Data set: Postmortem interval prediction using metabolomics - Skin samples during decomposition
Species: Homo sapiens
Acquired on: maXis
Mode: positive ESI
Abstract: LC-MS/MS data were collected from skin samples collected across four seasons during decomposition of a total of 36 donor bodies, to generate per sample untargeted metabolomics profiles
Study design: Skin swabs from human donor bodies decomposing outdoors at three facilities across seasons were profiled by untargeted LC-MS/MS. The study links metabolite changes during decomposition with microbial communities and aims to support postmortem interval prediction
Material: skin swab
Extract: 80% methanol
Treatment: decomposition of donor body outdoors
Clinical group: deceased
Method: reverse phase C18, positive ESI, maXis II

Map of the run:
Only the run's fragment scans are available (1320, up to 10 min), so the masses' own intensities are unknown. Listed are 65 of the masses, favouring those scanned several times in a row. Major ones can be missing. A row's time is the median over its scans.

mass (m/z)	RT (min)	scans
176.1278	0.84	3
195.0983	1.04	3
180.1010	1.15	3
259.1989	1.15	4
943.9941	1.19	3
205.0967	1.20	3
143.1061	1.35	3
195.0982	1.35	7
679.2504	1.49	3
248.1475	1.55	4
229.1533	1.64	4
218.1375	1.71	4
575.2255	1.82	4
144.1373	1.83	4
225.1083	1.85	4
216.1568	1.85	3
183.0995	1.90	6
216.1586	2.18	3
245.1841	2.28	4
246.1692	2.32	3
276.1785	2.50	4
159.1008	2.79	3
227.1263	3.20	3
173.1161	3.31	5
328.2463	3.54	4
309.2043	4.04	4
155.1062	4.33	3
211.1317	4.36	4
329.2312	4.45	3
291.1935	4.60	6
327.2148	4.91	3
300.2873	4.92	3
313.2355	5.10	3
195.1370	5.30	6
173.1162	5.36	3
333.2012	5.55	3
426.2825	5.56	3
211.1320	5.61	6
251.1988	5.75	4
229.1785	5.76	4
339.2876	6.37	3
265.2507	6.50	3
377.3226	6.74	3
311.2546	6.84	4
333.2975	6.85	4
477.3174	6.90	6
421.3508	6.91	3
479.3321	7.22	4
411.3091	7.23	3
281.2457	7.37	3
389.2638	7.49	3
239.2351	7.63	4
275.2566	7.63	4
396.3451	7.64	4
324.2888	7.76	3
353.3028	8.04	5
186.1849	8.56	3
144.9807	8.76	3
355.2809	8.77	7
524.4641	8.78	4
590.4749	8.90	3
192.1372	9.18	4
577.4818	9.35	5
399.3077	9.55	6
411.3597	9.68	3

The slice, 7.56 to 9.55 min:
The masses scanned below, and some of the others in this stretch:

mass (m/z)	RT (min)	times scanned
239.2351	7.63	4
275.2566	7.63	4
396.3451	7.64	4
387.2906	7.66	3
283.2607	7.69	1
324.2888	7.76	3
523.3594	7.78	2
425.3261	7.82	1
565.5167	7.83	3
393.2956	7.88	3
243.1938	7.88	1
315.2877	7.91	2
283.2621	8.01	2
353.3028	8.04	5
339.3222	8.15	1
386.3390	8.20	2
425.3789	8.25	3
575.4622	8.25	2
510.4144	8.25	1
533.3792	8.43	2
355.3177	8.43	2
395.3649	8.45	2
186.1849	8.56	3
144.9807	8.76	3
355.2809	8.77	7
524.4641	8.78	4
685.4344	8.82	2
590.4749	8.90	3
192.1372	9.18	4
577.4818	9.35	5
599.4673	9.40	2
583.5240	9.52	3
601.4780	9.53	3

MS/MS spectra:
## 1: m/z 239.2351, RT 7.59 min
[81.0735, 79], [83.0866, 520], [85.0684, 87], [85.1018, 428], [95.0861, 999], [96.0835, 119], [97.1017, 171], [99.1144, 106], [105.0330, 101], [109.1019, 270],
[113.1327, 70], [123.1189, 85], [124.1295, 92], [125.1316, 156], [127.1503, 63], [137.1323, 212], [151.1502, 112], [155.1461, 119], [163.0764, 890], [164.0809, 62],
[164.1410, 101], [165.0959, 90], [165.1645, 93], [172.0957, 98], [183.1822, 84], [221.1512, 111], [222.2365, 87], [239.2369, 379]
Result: Ion formula C16H31O+; adduct and structure open. Confidence 1.00. Class: Fatty Acyls.
Peaks: m/z 239.2369 C16H31O+ (precursor) | m/z 165.1645 C12H21+ (C4H10O lost) | m/z 137.1323 C10H17+ | m/z 125.1316 C9H17+ | m/z 113.1327 C8H17+ | m/z 109.1019 C8H13+ | m/z 97.1017 C7H13+ | m/z 95.0861 C7H11+ | m/z 85.1018 C6H13+ | m/z 83.0866 C6H11+

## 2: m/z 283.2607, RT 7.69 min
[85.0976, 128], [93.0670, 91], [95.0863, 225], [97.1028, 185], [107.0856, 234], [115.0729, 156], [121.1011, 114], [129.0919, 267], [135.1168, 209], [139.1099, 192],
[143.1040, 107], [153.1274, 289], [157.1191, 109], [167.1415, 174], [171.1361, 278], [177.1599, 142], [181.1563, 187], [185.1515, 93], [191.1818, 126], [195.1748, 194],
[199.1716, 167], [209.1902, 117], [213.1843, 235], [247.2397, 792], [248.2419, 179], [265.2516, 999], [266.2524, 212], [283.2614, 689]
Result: Ion formula C18H35O2+; adduct and structure open. Confidence 1.00.
Peaks: m/z 283.2614 C18H35O2+ (precursor) | m/z 265.2516 C18H33O+ (H2O lost) | m/z 247.2397 C18H31+ (2 H2O lost) | m/z 213.1843 C13H25O2+ (C5H10 lost) | m/z 209.1902 C14H25O+ (C4H10O lost) | m/z 195.1748 C13H23O+ (C5H12O lost) | m/z 167.1415 C11H19O+ | m/z 153.1274 C10H17O+ | m/z 135.1168 C10H15+ | m/z 129.0919 C7H13O2+ | m/z 121.1011 C9H13+ | m/z 107.0856 C8H11+ | m/z 97.1028 C7H13+ | m/z 95.0863 C7H11+

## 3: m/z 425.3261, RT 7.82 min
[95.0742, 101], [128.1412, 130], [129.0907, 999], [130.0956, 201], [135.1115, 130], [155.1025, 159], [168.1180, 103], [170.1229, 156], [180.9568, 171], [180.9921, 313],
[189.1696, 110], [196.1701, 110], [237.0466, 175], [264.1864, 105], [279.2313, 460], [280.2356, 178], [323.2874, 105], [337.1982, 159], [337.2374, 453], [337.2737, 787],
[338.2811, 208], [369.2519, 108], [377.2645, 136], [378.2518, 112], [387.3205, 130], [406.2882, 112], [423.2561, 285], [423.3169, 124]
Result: Small ions: 135.1115 C5H15N2O2+. No formula scored well. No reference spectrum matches.

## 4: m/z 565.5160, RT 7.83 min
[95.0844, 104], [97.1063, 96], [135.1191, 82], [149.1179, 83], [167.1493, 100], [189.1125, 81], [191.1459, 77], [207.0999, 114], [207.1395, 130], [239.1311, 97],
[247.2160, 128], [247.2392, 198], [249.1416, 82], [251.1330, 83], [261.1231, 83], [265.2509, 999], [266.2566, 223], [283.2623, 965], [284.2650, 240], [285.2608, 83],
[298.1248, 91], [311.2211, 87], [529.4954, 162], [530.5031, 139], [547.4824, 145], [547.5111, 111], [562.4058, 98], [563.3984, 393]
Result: Ion formula C36H69O4+; adduct and structure open. Confidence 0.92.
Peaks: m/z 547.5111 C36H67O3+ (H2O lost) | m/z 529.4954 C36H65O2+ (2 H2O lost) | m/z 311.2211 C18H31O4+ | m/z 285.2608 C21H33+ | m/z 283.2623 C18H35O2+ | m/z 265.2509 C18H33O+ | m/z 207.1395 C13H19O2+ | m/z 189.1125 C9H17O4+ | m/z 149.1179 C7H17O3+ | m/z 95.0844 C7H11+

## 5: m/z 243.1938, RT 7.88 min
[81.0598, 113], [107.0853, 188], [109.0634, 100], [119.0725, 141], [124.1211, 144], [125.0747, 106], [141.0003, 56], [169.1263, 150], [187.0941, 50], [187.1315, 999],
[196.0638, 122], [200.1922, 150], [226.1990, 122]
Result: Mass differences fit C4H8 to 187.1315. Tentative formulas, best first: C14H27O3+, score 0.19. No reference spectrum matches.

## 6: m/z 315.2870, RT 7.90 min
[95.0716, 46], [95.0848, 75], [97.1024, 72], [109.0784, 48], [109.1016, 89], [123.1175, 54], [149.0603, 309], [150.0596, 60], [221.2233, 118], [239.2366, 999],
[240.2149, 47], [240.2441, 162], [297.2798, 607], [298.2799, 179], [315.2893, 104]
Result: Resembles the [M+H]+ spectrum of Ceratodictyol (CCCCCCCCCCC(O)C=CCCCOCC(O)CO, m/z 331.2843); the precursor differs by -O. That gives C19H38O3 ([M+H]+). The scaffold is a hypothesis.
Peaks: m/z 315.2893 C19H39O3+ (precursor) | m/z 297.2798 C19H37O2+ (H2O lost) | m/z 239.2366 C16H31O+ (C3H8O2 lost) | m/z 123.1175 C9H15+ | m/z 109.1016 C8H13+ | m/z 97.1024 C7H13+ | m/z 95.0848 C7H11+

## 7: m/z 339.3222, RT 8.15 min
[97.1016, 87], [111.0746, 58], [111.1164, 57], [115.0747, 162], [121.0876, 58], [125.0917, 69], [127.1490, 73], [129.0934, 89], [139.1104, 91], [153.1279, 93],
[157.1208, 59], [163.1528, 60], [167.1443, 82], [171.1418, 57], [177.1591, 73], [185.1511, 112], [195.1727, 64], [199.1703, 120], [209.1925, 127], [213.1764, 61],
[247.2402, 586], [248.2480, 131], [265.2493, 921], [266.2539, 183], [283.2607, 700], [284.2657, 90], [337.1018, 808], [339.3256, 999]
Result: Ion C22H43O2+, likely [M+H]+ of C22H42O2; structure open.

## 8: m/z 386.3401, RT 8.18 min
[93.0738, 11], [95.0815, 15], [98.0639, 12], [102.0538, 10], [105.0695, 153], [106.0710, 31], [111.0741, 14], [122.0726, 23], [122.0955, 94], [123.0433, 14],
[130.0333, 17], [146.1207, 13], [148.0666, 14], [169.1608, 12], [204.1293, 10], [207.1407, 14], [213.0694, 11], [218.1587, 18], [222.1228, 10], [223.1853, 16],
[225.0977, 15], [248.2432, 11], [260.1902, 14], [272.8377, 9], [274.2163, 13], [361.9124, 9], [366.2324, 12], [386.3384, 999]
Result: Ion C26H44NO+, likely [M+H]+ of C26H43NO; structure open. Confidence 0.94. Class: Fatty Acyls.
Peaks: m/z 386.3384 C26H44NO+ (precursor) | m/z 274.2163 C18H28NO+ | m/z 122.0955 C8H12N+ | m/z 105.0695 C8H9+

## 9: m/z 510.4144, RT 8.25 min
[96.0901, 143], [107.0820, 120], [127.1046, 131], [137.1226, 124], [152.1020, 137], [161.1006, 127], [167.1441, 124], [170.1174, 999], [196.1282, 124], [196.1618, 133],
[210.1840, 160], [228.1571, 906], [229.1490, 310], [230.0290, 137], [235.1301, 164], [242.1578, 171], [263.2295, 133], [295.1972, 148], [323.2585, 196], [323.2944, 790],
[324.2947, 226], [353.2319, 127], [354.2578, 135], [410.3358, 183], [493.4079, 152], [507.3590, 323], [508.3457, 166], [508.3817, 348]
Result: Ion formula probably C30H56NO5+.

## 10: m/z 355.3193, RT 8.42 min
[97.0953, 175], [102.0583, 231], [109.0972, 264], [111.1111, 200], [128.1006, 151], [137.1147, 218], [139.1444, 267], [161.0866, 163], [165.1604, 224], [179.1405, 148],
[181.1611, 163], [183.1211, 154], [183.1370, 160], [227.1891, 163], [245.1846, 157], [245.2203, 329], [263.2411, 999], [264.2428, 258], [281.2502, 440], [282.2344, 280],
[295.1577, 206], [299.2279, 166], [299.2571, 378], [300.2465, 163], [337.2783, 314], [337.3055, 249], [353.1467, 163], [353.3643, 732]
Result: Ion formula probably C22H43O3+. Much of the strong signal is not assigned to this ion.

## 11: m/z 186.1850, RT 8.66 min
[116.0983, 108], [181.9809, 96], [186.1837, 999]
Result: Ion formula C11H24NO+; adduct and structure open. A better scan would help confirm this.

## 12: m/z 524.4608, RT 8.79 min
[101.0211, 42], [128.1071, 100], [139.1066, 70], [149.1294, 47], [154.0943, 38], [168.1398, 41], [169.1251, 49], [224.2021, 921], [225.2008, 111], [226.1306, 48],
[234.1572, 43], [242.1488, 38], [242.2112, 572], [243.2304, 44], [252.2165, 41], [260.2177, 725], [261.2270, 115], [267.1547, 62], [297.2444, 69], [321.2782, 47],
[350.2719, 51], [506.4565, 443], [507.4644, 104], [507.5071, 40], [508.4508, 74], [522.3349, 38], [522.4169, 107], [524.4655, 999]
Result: Ion formula C32H62NO4+; adduct and structure open. Confidence 1.00.
Peaks: m/z 524.4655 C32H62NO4+ (precursor) | m/z 506.4565 C32H60NO3+ (H2O lost) | m/z 321.2782 C21H37O2+ | m/z 297.2444 C18H33O3+ | m/z 243.2304 C15H31O2+ | m/z 242.2112 C14H28NO2+ | m/z 224.2021 C14H26NO+ | m/z 168.1398 C10H18NO+ | m/z 128.1071 C7H14NO+

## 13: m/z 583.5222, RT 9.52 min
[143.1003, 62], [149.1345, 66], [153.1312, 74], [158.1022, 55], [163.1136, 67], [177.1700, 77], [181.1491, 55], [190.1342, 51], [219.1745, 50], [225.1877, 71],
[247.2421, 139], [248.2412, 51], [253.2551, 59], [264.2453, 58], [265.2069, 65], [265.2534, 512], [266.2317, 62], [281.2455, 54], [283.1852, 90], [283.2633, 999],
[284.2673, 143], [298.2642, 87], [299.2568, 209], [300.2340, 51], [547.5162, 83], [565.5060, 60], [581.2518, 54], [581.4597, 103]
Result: Ion formula probably C36H71O5+. Another ion of the same compound would help confirm this. Confidence 0.64.
Peaks: m/z 299.2568 C18H35O3+ | m/z 283.2633 C18H35O2+ | m/z 281.2455 C18H33O2+ | m/z 265.2534 C18H33O+ | m/z 253.2551 C17H33O+ | m/z 247.2421 C18H31+ | m/z 219.1745 C15H23O+ | m/z 163.1136 C11H15O+

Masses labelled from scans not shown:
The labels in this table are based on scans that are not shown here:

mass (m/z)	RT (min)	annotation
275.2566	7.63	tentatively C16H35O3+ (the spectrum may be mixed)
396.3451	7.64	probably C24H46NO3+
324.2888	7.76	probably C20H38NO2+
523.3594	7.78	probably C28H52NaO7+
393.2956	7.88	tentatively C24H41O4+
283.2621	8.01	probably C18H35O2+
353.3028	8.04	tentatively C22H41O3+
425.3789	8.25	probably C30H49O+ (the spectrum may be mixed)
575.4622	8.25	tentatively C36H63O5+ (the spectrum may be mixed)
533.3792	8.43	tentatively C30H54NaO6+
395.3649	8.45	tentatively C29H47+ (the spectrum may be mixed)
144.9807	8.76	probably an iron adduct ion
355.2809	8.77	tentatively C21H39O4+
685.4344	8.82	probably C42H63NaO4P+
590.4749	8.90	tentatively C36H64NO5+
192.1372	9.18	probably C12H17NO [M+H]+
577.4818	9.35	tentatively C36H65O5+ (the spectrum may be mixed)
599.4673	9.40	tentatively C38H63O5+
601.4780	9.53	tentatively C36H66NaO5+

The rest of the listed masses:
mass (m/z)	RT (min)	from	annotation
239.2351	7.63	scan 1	C16H31O+
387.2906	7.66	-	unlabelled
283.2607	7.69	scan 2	C18H35O2+
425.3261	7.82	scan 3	unlabelled
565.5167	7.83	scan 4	C36H69O4+
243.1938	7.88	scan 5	unlabelled
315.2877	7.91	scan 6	probably C19H38O3 [M+H]+
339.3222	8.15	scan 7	probably C22H42O2 [M+H]+
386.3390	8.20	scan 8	probably C26H43NO [M+H]+
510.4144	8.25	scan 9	tentatively C30H56NO5+
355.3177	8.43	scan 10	tentatively C22H43O3+ (the spectrum may be mixed)
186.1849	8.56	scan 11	probably C11H24NO+
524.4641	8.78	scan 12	C32H62NO4+
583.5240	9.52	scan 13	tentatively C36H71O5+